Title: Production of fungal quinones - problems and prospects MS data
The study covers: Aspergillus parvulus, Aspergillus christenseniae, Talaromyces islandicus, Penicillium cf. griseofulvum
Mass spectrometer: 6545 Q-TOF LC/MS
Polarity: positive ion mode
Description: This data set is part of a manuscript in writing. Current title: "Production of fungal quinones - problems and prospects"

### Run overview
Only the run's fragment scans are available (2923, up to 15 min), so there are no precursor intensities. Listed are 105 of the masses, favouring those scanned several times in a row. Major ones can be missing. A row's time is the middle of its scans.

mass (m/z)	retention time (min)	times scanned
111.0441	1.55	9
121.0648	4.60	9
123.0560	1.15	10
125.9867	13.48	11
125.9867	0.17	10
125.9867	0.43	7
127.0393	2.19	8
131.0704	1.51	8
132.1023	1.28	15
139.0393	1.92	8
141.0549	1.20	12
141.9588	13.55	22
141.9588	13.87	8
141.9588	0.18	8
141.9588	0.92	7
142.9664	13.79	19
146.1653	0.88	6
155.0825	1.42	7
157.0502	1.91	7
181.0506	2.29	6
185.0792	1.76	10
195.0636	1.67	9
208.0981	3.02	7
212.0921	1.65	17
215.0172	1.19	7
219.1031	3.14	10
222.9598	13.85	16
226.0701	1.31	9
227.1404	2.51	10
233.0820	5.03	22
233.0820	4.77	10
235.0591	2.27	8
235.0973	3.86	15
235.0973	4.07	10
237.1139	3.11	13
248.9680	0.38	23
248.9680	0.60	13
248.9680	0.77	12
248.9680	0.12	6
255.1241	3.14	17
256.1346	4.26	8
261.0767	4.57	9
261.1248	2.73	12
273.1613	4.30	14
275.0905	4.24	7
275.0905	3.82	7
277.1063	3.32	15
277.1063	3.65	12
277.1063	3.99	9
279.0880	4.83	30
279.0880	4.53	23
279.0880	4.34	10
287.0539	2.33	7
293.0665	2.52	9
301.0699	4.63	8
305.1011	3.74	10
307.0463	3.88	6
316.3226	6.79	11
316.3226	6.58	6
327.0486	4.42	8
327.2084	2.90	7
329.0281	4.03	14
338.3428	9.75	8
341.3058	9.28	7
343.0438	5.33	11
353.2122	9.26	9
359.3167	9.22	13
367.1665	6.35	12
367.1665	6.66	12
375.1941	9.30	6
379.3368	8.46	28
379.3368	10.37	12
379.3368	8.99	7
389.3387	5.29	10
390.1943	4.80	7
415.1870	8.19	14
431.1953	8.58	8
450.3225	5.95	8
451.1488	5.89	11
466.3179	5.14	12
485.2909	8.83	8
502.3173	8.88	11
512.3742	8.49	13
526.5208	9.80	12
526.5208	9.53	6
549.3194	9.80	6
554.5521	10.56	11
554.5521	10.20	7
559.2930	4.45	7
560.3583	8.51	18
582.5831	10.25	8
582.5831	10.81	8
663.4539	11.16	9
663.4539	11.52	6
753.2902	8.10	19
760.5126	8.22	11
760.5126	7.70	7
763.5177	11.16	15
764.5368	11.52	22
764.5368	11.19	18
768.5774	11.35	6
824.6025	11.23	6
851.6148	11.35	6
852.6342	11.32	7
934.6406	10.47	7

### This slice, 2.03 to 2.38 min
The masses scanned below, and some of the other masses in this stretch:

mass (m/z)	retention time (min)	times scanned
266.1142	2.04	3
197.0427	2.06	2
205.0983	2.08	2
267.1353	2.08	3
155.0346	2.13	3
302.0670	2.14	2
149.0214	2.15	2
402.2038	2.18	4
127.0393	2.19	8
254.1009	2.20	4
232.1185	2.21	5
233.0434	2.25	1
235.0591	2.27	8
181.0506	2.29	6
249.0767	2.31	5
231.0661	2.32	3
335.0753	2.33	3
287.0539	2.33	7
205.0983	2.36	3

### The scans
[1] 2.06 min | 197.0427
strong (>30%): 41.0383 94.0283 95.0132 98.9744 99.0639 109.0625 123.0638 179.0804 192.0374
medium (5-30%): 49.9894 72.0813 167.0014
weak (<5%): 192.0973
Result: Tentative composition C7H10NaO5+. This ion alone may not settle the call. Much of the strong signal is not assigned to this ion.

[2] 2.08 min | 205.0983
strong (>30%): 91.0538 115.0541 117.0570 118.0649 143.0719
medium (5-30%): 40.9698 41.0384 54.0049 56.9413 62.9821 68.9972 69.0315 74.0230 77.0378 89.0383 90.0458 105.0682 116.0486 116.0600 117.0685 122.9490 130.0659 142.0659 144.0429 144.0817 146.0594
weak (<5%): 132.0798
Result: Ion C11H13N2O2+, likely [M+H]+ of C11H12N2O2; structure open.
Peak assignments:
41.0384 = C3H5+
68.9972 = C3HO2+
74.0230 = C2H4NO2+
77.0378 = C6H5+
89.0383 = C7H5+
90.0458 = C7H6+•
91.0538 = C7H7+
115.0541 = C9H7+ loss of C2H6N2O2
116.0486 = C8H6N+ loss of C3H7NO2
117.0570 = C8H7N+•
117.0685 = C9H9+ loss of C2H4N2O2
118.0649 = C8H8N+ loss of C3H5NO2
132.0798 = C9H10N+ loss of C2H3NO2
143.0719 = C10H9N+•
144.0429 = C9H6NO+ loss of C2H7NO
146.0594 = C9H8NO+ loss of C2H5NO

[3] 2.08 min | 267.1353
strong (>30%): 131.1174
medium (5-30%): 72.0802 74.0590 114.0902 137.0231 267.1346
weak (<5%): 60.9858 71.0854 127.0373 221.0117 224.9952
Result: Ion C13H19N2O4+, likely [M+H]+ of C13H18N2O4; structure open.
Ranked candidates for C13H18N2O4 [M+H]+:
CC(=O)NCCCCNC(=O)c1cccc(O)c1O (in silico) (0.15)
CC(=O)NCCCCNC(=O)c1ccc(O)cc1O (in silico) (0.03)
other (0.82)
Peak assignments:
71.0854 = C5H11+
72.0802 = C4H10N+
74.0590 = C3H8NO+
114.0902 = C6H12NO+
131.1174 = C6H15N2O+
137.0231 = C7H5O3+
267.1346 = C13H19N2O4+ precursor

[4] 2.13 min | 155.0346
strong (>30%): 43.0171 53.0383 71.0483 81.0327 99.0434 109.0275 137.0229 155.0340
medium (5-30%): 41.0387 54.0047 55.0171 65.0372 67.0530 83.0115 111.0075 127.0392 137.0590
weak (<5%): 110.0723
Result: Formula C7H6O4, ion [M+H]+. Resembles patulin (O=C1C=C2C(=CCOC2O)O1) but not peak for peak; possibly an isomer.
Peak assignments:
53.0383 = C4H5+
55.0171 = C3H3O+
67.0530 = C5H7+ loss of C2O4
71.0483 = C4H7O+ loss of C3O3
81.0327 = C5H5O+ loss of C2H2O3
83.0115 = C4H3O2+ loss of C3H4O2
99.0434 = C5H7O2+ loss of C2O2
109.0275 = C6H5O2+ loss of CH2O2
111.0075 = C5H3O3+ loss of C2H4O
127.0392 = C6H7O3+ loss of CO
137.0229 = C7H5O3+ loss of H2O
155.0340 = C7H7O4+ precursor

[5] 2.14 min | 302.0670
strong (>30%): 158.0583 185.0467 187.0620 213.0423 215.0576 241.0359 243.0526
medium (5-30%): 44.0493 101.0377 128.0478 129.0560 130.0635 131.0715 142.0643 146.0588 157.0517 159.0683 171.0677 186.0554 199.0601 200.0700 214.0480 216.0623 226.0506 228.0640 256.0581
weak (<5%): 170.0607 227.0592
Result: Ion C15H12NO6+, likely [M+H]+ of C15H11NO6; structure open.
Peak assignments:
101.0377 = C8H5+
129.0560 = C9H7N+•
131.0715 = C9H9N+•
142.0643 = C10H8N+
146.0588 = C9H8NO+
157.0517 = C10H7NO+•
159.0683 = C10H9NO+•
185.0467 = C11H7NO2+•
186.0554 = C11H8NO2+
187.0620 = C11H9NO2+•
200.0700 = C12H10NO2+
213.0423 = C12H7NO3+•
215.0576 = C12H9NO3+•
228.0640 = C13H10NO3+ loss of C2H2O3
241.0359 = C13H7NO4+•
243.0526 = C13H9NO4+•
256.0581 = C14H10NO4+ loss of CH2O2

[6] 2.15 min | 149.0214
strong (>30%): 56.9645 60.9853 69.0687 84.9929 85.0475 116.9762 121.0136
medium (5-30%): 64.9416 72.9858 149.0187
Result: Ion formula C6H6NaO3+; adduct and structure open. This ion alone may not settle the call. Much of the strong signal is not assigned to this ion.

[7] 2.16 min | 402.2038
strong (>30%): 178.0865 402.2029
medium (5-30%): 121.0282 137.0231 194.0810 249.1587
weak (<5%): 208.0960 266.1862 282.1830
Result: Tentative composition C21H28N3O5+.
Peak assignments:
121.0282 = C7H5O2+
137.0231 = C7H5O3+
178.0865 = C10H12NO2+
194.0810 = C10H12NO3+
208.0960 = C11H14NO3+
249.1587 = C14H21N2O2+
266.1862 = C14H24N3O2+
282.1830 = C19H24NO+
402.2029 = C21H28N3O5+ precursor

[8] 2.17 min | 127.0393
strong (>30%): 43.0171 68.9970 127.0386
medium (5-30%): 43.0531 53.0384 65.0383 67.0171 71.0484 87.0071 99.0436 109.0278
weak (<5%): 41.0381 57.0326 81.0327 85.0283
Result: Ion formula C6H7O3+; adduct and structure open. May be an in-source fragment.
Peak assignments:
41.0381 = C3H5+ loss of C3H2O3
43.0171 = C2H3O+ loss of C4H4O2
43.0531 = C3H7+ loss of C3O3
53.0384 = C4H5+ loss of C2H2O3
57.0326 = C3H5O+ loss of C3H2O2
65.0383 = C5H5+ loss of CH2O3
67.0171 = C4H3O+ loss of C2H4O2
68.9970 = C3HO2+ loss of C3H6O
71.0484 = C4H7O+ loss of C2O2
81.0327 = C5H5O+ loss of CH2O2
85.0283 = C4H5O2+ loss of C2H2O
87.0071 = C3H3O3+ loss of C3H4
99.0436 = C5H7O2+ loss of CO
109.0278 = C6H5O2+ loss of H2O
127.0386 = C6H7O3+ precursor

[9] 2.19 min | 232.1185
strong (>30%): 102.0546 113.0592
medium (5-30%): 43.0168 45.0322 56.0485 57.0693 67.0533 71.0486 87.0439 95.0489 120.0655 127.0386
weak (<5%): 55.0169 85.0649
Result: Ion C10H18NO5+, likely [M+H]+ of C10H17NO5; structure open.
Ranked candidates for C10H17NO5 [M+H]+:
CC(=CC(=O)N(O)CCCC(=O)O)CCO (in silico) (0.18)
other (0.82)
Peak assignments:
43.0168 = C2H3O+
55.0169 = C3H3O+
56.0485 = C3H6N+
57.0693 = C4H9+
67.0533 = C5H7+
71.0486 = C4H7O+
85.0649 = C5H9O+
87.0439 = C4H7O2+
95.0489 = C6H7O+
102.0546 = C4H8NO2+
113.0592 = C6H9O2+
120.0655 = C4H10NO3+
127.0386 = C6H7O3+

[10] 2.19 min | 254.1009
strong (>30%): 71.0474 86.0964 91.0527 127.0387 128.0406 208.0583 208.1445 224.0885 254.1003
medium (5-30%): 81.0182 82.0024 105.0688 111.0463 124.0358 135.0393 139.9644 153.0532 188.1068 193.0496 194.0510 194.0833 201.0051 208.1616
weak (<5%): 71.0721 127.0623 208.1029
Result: Elutes with scan 9, and together they fit one molecule, C10H17NO5, as [M+H]+ there and [M+Na]+ here. So this ion is probably C10H17NNaO5+.

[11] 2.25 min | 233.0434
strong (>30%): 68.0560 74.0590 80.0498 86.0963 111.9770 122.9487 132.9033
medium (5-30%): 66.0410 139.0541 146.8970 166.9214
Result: By mass alone: 80.0498 C5H6N+, 74.0590 C3H8NO+. No confident formula. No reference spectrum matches.

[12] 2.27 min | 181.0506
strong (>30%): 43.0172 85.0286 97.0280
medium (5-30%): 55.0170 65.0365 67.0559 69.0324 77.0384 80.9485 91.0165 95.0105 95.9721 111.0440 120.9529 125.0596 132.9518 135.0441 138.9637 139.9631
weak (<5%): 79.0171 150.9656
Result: Ion formula C9H9O4+; adduct and structure open.
Peak assignments:
43.0172 = C2H3O+
55.0170 = C3H3O+
69.0324 = C4H5O+
77.0384 = C6H5+
79.0171 = C5H3O+
85.0286 = C4H5O2+ loss of C5H4O2
97.0280 = C5H5O2+ loss of C4H4O2
111.0440 = C6H7O2+ loss of C3H2O2
125.0596 = C7H9O2+ loss of C2O2
135.0441 = C8H7O2+ loss of CH2O2

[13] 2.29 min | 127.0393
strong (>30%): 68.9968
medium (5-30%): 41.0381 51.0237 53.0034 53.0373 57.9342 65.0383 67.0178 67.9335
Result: Ion formula C6H7O3+; adduct and structure open.
Peak assignments:
41.0381 = C3H5+ loss of C3H2O3
51.0237 = C4H3+ loss of C2H4O3
53.0373 = C4H5+ loss of C2H2O3
65.0383 = C5H5+ loss of CH2O3
67.0178 = C4H3O+ loss of C2H4O2
68.9968 = C3HO2+ loss of C3H6O

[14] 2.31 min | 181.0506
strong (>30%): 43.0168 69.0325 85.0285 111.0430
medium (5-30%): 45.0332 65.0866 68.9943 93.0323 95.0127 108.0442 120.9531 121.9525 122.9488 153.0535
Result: Ion formula C9H9O4+; adduct and structure open.
Peak assignments:
43.0168 = C2H3O+
45.0332 = C2H5O+
69.0325 = C4H5O+
85.0285 = C4H5O2+ loss of C5H4O2
93.0323 = C6H5O+ loss of C3H4O3
95.0127 = C5H3O2+ loss of C4H6O2
111.0430 = C6H7O2+ loss of C3H2O2
153.0535 = C8H9O3+ loss of CO

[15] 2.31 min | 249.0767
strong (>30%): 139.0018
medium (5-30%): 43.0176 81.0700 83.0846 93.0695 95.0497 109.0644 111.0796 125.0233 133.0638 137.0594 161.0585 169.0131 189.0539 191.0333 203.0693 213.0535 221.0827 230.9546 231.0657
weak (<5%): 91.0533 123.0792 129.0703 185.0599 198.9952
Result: Ion C13H13O5+, likely [M+H]+ of C13H12O5; structure open.
Peak assignments:
43.0176 = C2H3O+
81.0700 = C6H9+
91.0533 = C7H7+
93.0695 = C7H9+
95.0497 = C6H7O+
109.0644 = C7H9O+
125.0233 = C6H5O3+
129.0703 = C10H9+
133.0638 = C9H9O+
137.0594 = C8H9O2+
161.0585 = C10H9O2+ loss of C3H4O3
169.0131 = C7H5O5+ loss of C6H8
185.0599 = C12H9O2+ loss of CH2O2 + H2O
189.0539 = C11H9O3+ loss of C2H4O2
191.0333 = C10H7O4+ loss of C3H6O
203.0693 = C12H11O3+ loss of CH2O2
213.0535 = C13H9O3+ loss of 2 H2O
231.0657 = C13H11O4+ loss of H2O

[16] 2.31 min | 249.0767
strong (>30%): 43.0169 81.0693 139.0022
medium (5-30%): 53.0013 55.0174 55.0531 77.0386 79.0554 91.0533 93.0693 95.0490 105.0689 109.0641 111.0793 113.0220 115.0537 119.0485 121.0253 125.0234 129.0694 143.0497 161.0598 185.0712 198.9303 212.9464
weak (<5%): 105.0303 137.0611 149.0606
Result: Ion C13H13O5+, likely [M+H]+ of C13H12O5; structure open.
Peak assignments:
43.0169 = C2H3O+
53.0013 = C3HO+
55.0174 = C3H3O+
55.0531 = C4H7+
77.0386 = C6H5+
81.0693 = C6H9+
91.0533 = C7H7+
93.0693 = C7H9+
95.0490 = C6H7O+
105.0689 = C8H9+
109.0641 = C7H9O+
113.0220 = C5H5O3+
115.0537 = C9H7+
119.0485 = C8H7O+
125.0234 = C6H5O3+
129.0694 = C10H9+
161.0598 = C10H9O2+ loss of C3H4O3

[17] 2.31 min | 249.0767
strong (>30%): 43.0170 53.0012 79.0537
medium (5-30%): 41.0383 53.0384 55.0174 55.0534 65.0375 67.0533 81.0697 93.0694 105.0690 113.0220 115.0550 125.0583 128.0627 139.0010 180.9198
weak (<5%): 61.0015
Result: Ion C13H13O5+, likely [M+H]+ of C13H12O5; structure open.
Peak assignments:
41.0383 = C3H5+
43.0170 = C2H3O+
53.0012 = C3HO+
53.0384 = C4H5+
55.0174 = C3H3O+
55.0534 = C4H7+
65.0375 = C5H5+
67.0533 = C5H7+
79.0537 = C6H7+
81.0697 = C6H9+
93.0694 = C7H9+
105.0690 = C8H9+
113.0220 = C5H5O3+
125.0583 = C7H9O2+

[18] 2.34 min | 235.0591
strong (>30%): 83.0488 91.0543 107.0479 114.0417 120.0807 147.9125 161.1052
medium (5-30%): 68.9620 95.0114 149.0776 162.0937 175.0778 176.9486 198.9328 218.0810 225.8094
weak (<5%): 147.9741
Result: By mass alone: 91.0543 C7H7+. No confident formula. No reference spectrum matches.

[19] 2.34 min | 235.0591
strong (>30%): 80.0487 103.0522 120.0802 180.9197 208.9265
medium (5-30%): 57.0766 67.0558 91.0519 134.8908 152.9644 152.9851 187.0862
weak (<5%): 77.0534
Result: By mass alone: 80.0487 C5H6N+. No confident formula. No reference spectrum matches.

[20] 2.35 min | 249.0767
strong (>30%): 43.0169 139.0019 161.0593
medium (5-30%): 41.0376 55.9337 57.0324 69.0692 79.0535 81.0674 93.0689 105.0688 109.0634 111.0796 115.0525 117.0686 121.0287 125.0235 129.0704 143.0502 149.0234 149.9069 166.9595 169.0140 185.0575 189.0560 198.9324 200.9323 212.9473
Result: Ion C13H13O5+, likely [M+H]+ of C13H12O5; structure open.
Peak assignments:
41.0376 = C3H5+
43.0169 = C2H3O+
57.0324 = C3H5O+
69.0692 = C5H9+
79.0535 = C6H7+
93.0689 = C7H9+
105.0688 = C8H9+
109.0634 = C7H9O+
117.0686 = C9H9+
121.0287 = C7H5O2+
125.0235 = C6H5O3+
129.0704 = C10H9+
149.0234 = C8H5O3+
161.0593 = C10H9O2+ loss of C3H4O3

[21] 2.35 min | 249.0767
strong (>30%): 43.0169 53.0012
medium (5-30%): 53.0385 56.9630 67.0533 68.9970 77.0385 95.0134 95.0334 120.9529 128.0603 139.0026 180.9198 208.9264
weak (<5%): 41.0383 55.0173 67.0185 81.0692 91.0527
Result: Ion C13H13O5+, likely [M+H]+ of C13H12O5; structure open.
Peak assignments:
41.0383 = C3H5+
43.0169 = C2H3O+
53.0012 = C3HO+
53.0385 = C4H5+
55.0173 = C3H3O+
67.0185 = C4H3O+
67.0533 = C5H7+
68.9970 = C3HO2+
77.0385 = C6H5+
81.0692 = C6H9+
95.0134 = C5H3O2+
95.0334 = C2H7O4+

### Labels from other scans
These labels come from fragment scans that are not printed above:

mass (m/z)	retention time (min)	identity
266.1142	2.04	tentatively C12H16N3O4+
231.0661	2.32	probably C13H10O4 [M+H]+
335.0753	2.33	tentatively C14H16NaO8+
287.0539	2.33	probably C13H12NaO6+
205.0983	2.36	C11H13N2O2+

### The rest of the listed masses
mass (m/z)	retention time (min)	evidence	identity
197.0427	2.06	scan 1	tentatively C7H10NaO5+ (the spectrum may be mixed)
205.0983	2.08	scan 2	probably C11H12N2O2 [M+H]+
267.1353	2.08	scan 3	probably C13H18N2O4 [M+H]+
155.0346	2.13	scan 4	tentatively patulin or an isomer, C7H6O4 [M+H]+
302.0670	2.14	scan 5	probably C15H11NO6 [M+H]+
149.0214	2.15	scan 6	probably C6H6NaO3+ (the spectrum may be mixed)
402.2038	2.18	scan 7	tentatively C21H28N3O5+
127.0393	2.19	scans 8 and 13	C6H7O3+
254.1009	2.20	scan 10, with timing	probably [M+Na]+ of the molecule that gives 232.1185 (C10H17NO5)
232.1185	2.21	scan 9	probably C10H17NO5 [M+H]+
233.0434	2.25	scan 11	unknown
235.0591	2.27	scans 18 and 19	unknown
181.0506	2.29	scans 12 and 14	C9H9O4+
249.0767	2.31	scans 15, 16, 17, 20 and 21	probably C13H12O5 [M+H]+

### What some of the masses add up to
- At 2.21 min, 2 masses probably come from one molecule, C10H17NO5: 232.1185 [M+H]+ and 254.1009 [M+Na]+.